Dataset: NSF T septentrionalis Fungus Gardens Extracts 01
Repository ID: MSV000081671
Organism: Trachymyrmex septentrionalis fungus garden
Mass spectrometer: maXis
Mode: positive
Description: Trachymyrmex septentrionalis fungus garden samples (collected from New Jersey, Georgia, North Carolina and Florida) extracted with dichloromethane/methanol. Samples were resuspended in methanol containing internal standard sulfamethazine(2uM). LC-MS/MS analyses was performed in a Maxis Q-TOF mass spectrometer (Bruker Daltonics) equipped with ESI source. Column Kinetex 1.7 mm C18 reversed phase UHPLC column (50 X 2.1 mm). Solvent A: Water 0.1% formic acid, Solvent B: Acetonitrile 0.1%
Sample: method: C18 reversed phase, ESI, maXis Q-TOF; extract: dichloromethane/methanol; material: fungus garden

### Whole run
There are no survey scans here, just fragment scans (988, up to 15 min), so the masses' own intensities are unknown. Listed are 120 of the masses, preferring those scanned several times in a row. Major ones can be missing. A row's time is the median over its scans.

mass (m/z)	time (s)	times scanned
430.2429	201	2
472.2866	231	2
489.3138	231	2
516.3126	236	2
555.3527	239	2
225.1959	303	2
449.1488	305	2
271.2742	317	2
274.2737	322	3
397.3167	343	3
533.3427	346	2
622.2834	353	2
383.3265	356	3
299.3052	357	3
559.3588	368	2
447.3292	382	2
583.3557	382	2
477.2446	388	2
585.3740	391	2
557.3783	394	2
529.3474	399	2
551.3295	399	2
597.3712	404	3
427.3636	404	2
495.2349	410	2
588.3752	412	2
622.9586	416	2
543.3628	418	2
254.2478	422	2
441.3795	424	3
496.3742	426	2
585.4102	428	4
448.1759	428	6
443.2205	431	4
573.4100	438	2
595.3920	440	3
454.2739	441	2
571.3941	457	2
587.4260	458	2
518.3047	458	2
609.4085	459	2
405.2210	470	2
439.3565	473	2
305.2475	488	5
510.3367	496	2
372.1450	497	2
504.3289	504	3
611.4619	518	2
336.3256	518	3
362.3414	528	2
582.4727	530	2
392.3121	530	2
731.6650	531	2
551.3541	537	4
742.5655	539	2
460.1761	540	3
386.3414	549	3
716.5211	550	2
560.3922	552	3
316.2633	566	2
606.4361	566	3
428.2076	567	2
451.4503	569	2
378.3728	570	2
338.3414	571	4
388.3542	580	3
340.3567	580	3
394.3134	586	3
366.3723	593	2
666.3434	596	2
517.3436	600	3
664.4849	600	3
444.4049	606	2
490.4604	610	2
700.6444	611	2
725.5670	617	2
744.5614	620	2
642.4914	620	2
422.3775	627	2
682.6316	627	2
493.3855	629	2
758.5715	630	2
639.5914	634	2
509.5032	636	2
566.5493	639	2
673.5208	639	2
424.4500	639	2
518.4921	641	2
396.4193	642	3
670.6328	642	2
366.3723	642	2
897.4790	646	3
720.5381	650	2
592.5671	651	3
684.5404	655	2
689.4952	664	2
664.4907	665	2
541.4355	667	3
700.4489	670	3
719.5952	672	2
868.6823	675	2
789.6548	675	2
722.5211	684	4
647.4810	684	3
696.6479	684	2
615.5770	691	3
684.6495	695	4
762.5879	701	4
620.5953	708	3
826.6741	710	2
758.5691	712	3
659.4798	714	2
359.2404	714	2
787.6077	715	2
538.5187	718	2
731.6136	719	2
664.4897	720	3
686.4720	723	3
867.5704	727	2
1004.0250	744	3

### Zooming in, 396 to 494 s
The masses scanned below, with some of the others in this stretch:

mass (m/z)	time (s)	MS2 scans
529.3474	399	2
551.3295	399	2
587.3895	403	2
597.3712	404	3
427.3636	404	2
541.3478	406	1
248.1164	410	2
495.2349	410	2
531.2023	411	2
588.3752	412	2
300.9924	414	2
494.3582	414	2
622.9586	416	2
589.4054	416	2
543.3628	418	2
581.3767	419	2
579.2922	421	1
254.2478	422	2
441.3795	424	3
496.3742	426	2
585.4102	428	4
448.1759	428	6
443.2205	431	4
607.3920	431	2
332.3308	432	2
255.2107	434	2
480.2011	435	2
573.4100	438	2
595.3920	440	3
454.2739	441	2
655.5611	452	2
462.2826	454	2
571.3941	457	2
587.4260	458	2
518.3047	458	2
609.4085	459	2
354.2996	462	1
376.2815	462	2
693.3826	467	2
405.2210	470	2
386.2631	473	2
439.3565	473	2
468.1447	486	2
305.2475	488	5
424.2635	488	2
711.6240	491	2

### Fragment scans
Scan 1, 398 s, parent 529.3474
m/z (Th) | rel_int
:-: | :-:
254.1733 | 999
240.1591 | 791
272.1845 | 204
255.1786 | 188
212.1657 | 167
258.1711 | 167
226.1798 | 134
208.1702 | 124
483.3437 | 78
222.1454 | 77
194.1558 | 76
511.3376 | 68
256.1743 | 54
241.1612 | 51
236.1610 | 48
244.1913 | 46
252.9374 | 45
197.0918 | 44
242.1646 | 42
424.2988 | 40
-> The ion is C27H49N2O8+.

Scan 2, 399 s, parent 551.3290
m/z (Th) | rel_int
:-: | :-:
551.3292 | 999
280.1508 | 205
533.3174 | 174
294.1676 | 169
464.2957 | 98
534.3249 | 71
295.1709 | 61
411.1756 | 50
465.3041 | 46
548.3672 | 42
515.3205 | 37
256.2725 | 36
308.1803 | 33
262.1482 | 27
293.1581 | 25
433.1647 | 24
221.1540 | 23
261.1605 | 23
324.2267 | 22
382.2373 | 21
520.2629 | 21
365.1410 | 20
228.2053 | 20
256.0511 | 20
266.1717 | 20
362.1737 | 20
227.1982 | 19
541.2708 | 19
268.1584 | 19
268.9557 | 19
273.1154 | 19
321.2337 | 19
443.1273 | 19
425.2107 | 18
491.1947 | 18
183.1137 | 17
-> Ion C27H48N2NaO8+, likely [M+Na]+ of C27H48N2O8; structure open. Another ion of the same compound would help confirm this.
Fragment ions:
221.1540 C14H21O2+
266.1717 C13H25NNaO3+
280.1508 C13H23NNaO4+
293.1581 C13H25O7+
294.1676 C14H25NNaO4+
382.2373 C24H32NO3+
464.2957 C24H43NNaO6+ (C3H5NO2 lost)
533.3174 C27H46N2NaO7+ (H2O lost)
534.3249 C27H47N2NaO7+•
551.3292 C27H48N2NaO8+ precursor

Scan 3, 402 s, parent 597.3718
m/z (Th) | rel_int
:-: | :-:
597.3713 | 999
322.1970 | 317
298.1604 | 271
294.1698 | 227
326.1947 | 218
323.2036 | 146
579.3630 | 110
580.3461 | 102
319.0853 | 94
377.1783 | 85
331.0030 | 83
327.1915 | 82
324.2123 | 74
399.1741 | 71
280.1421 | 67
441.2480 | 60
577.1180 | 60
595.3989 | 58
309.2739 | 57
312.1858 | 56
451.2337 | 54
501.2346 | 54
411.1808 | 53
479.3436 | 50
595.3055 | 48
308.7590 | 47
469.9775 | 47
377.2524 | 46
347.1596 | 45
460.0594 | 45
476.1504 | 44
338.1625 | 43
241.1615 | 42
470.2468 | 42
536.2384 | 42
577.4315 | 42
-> Precursor loses NH3 to 580.3461, H2O to 579.3630.

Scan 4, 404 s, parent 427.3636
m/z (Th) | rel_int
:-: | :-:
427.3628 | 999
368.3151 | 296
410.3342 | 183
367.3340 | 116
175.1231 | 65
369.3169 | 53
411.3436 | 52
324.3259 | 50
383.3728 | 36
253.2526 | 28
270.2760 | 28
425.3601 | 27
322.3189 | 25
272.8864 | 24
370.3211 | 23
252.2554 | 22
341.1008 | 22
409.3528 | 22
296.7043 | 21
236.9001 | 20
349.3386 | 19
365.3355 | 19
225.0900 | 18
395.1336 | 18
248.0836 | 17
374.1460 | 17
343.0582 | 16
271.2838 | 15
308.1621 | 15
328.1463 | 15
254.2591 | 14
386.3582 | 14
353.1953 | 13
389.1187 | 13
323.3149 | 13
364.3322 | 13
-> Ion C23H47N4O3+, likely [M+H]+ of C23H46N4O3; structure open. Class: Carboxylic acids and derivatives.
Fragment ions:
175.1231 C11H15N2+
253.2526 C17H33O+ (C6H14N4O2 lost)
254.2591 C15H32N3+ (C8H15NO3 lost)
324.3259 C21H42NO+ (C2H5N3O2 lost)
364.3322 C22H42N3O+ (CH5NO2 lost)
368.3151 C22H42NO3+ (CH5N3 lost)
383.3728 C22H47N4O+ (CO2 lost)
409.3528 C23H45N4O2+ (H2O lost)

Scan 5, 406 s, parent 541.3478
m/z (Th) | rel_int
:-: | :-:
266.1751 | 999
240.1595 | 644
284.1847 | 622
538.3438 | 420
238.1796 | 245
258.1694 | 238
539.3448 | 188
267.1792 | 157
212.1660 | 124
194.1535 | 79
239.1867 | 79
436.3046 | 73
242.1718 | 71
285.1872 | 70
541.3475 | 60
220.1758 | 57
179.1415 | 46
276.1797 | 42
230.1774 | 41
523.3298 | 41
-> The ion is C28H49N2O8+. Class: Peptidomimetics.
Ranked candidates for C28H48N2O8 [M+H]+:
Serratamolide B, CCCCCCC=CCC1CC(O)=NC(CO)C(=O)OC(CCCCCCC)CC(O)=NC(CO)C(=O)O1 (0.32)
other (0.68)
Fragment ions:
194.1535 C12H20NO+
238.1796 C14H24NO2+
240.1595 C13H22NO3+
258.1694 C13H24NO4+
266.1751 C15H24NO3+
276.1797 C13H26NO5+
284.1847 C15H26NO4+
436.3046 C25H42NO5+ (C3H7NO3 lost)

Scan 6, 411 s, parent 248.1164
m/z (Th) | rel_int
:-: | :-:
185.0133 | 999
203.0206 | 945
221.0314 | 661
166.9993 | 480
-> Best ion formula, uncertain: C10H19ClN3O2+. A better scan would help confirm this. Much of the strong signal is not assigned to this ion.

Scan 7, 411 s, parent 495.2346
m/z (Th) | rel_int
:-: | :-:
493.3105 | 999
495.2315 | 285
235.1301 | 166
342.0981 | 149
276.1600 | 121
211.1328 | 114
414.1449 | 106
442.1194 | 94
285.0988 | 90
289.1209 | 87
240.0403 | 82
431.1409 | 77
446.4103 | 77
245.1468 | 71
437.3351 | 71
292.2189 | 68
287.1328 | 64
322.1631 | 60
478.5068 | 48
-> Best ion formula, uncertain: C24H40KO8+. Another ion of the same compound would help confirm this. Much of the strong signal is not assigned to this ion.

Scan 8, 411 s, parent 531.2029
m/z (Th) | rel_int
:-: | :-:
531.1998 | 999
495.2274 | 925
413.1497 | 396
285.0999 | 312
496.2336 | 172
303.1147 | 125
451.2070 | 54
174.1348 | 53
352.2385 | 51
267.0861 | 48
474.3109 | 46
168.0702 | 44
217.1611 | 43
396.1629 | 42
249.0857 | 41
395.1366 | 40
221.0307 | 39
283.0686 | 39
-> Precursor loses HCl to 495.2274.

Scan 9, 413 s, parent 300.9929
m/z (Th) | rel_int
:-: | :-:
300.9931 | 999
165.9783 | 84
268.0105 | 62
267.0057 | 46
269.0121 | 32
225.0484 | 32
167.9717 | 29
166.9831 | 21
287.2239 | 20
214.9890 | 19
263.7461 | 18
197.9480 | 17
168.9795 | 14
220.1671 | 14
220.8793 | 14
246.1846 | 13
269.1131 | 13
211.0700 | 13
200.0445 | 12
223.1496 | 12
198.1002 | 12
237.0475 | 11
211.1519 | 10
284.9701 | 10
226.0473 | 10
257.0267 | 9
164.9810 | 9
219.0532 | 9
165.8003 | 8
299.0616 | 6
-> The ion is C14H9N2S3+. A better scan would help confirm this.

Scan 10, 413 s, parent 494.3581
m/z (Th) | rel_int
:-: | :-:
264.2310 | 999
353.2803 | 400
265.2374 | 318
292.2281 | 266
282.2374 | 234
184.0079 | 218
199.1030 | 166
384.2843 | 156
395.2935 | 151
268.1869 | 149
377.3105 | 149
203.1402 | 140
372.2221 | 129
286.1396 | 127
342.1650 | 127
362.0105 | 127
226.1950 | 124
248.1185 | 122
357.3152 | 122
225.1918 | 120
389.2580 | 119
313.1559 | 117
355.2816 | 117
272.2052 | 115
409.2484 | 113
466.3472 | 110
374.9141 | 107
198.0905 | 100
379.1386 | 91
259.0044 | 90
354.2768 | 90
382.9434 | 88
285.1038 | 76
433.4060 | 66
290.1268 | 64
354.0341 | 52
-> Best ion formula, uncertain: C27H48N3O5+.
Fragment ions:
198.0905 C13H12NO+
248.1185 C16H14N3+
264.2310 C17H30NO+
268.1869 C10H26N3O5+
286.1396 C12H20N3O5+
292.2281 C18H30NO2+
353.2803 C20H37N2O3+ (C7H11NO2 lost)
357.3152 C25H41O+ (C2H7N3O4 lost)
384.2843 C20H38N3O4+ (C7H10O lost)
395.2935 C25H37N3O+•

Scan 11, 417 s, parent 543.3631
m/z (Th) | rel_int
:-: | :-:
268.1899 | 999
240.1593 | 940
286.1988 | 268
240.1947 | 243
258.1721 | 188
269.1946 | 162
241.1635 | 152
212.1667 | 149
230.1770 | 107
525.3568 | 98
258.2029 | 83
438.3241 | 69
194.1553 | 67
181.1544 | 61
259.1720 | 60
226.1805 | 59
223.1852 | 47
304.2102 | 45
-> [M+H]+ of C28H50N2O8; a weak lead is Serratamolide C, CCCCCCCCCC1CC(=O)NC(CO)C(=O)OC(CCCCCCC)CC(=O)NC(CO)C(=O)O1 or something close to it.
Ranked candidates for C28H50N2O8 [M+H]+:
Serratamolide C, CCCCCCCCCC1CC(=O)NC(CO)C(=O)OC(CCCCCCC)CC(=O)NC(CO)C(=O)O1 (0.28)
other (0.72)
Fragment ions:
226.1805 C13H24NO2+
230.1770 C15H22N2+•
240.1593 C13H22NO3+
240.1947 C14H26NO2+
258.1721 C16H22N2O+•
268.1899 C15H26NO3+
304.2102 C15H30NO5+

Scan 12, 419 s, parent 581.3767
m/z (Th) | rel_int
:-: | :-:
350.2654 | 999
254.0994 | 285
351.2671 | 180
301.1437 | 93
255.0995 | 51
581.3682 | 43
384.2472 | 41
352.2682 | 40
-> Ion C29H54N2NaO8+, likely [M+Na]+ of C29H54N2O8; structure open.
Ranked candidates for C29H54N2O8 [M+Na]+:
CCCCCCCCCCCCCC(=O)NC(C(=O)OC1OC(CO)C(O)C(O)C1NC(=O)CCC)C(C)C (0.26)
other (0.74)
Fragment ions:
254.0994 C10H17NNaO5+
301.1437 C18H21O4+
350.2654 C19H37NNaO3+

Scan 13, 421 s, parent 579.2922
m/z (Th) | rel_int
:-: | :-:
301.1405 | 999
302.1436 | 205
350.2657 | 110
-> The ion is C32H44NaO8+.
Fragment ions:
301.1405 C16H22NaO4+

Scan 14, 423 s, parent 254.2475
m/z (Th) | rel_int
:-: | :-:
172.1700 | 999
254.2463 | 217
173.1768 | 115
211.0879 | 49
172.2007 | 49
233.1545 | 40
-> The ion is C16H32NO+.
Ranked candidates for C16H31NO [M+H]+:
N-cyclohexyldecanamide, CCCCCCCCCC(=O)NC1CCCCC1 (0.20)
other (0.80)
Fragment ions:
172.1700 C10H22NO+ (C6H10 lost)
254.2463 C16H32NO+ precursor

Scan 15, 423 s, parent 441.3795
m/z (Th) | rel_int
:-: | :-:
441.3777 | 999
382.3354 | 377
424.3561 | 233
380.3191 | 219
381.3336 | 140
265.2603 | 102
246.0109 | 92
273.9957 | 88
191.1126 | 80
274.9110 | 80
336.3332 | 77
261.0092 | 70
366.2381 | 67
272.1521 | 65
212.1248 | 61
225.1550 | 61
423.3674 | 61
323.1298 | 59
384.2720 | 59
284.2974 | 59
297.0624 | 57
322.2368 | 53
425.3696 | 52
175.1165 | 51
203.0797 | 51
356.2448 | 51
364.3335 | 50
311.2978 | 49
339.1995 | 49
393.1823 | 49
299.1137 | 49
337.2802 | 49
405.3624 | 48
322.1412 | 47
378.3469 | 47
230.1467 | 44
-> Best ion formula, uncertain: C24H49N4O3+. A better scan would help confirm this.

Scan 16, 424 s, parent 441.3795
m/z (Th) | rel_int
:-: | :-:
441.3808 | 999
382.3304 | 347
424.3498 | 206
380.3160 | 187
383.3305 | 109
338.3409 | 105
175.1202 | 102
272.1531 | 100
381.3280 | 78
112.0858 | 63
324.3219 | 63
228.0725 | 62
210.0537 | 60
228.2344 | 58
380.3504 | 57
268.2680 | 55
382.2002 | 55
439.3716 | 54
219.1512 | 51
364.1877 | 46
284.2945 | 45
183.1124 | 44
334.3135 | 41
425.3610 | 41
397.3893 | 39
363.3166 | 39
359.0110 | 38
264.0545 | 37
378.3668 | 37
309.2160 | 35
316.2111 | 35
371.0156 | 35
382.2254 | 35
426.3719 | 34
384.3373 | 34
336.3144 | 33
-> Best ion formula, uncertain: C24H49N4O3+.

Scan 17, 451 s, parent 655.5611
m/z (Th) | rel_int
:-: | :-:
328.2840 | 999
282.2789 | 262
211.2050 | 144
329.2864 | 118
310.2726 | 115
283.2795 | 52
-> The ion is C38H75N2O6+.
Fragment ions:
211.2050 C14H27O+
282.2789 C18H36NO+
310.2726 C19H36NO2+
328.2840 C19H38NO3+

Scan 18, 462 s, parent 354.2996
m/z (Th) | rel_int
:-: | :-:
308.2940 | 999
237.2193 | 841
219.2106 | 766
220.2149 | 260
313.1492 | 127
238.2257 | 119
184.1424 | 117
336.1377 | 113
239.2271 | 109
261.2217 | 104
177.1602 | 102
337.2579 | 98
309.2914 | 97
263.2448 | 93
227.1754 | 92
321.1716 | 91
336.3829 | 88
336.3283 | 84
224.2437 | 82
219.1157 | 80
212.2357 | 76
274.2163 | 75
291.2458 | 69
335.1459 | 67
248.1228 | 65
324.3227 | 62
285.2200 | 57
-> The ion is C21H40NO3+.
Fragment ions:
219.2106 C16H27+ (C5H13NO3 lost)
261.2217 C18H29O+
274.2163 C18H28NO+
308.2940 C20H38NO+ (CH2O2 lost)

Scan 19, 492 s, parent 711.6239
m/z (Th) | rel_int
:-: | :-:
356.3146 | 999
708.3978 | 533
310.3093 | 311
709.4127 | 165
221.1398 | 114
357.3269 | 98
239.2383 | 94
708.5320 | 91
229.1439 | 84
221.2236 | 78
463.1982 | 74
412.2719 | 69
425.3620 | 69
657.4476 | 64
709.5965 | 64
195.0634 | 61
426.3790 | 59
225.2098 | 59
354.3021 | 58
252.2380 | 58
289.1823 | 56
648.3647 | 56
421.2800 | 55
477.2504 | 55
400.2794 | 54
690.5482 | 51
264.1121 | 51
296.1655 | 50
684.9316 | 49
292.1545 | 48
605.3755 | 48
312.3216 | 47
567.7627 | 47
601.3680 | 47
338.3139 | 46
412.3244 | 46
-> Best ion formula, uncertain: C42H83N2O6+.
Fragment ions:
229.1439 C12H21O4+
292.1545 C16H22NO4+
310.3093 C20H40NO+
356.3146 C21H42NO3+
357.3269 C24H41N2+
425.3620 C26H49O4+

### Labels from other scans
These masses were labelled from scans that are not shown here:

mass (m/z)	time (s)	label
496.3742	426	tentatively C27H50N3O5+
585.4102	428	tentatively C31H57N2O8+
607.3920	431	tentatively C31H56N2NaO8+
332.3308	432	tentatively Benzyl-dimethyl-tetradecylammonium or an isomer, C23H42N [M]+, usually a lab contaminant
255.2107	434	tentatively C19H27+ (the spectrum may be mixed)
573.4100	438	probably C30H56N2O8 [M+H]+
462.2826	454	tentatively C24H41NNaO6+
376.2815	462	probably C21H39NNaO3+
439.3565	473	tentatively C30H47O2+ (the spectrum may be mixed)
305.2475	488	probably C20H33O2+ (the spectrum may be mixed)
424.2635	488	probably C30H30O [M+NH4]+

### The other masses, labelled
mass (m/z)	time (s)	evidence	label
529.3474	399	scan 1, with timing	probably [M+H]+ of the molecule that gives 551.3295 (C27H48N2O8)
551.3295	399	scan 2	probably C27H48N2O8 [M+Na]+
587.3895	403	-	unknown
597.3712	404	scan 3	unknown
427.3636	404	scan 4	probably C23H46N4O3 [M+H]+
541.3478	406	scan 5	C28H49N2O8+
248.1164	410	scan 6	tentatively C10H19ClN3O2+ (the spectrum may be mixed)
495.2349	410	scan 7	tentatively C24H40KO8+ (the spectrum may be mixed)
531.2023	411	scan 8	unknown
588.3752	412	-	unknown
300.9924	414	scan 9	probably C14H9N2S3+
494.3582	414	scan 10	tentatively C27H48N3O5+
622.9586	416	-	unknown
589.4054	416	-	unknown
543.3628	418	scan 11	tentatively Serratamolide C or an isomer, C28H50N2O8 [M+H]+
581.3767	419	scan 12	probably C29H54N2O8 [M+Na]+
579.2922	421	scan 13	C32H44NaO8+
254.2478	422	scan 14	C16H32NO+
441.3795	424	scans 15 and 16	tentatively C24H49N4O3+
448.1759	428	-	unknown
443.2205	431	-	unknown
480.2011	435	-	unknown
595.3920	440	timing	probably [M+Na]+ of the molecule that gives 573.4100 (C30H56N2O8)
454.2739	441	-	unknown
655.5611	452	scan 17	C38H75N2O6+
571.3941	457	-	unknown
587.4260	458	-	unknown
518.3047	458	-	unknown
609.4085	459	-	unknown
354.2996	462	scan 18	C21H40NO3+
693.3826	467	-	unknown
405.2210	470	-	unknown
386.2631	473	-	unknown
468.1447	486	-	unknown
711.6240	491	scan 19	tentatively C42H83N2O6+

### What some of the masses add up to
- At 399 s, 2 masses probably come from one molecule, C27H48N2O8: 551.3295 [M+Na]+ and 529.3474 [M+H]+.
- At 438 s, 2 masses probably come from one molecule, C30H56N2O8: 573.4100 [M+H]+ and 595.3920 [M+Na]+.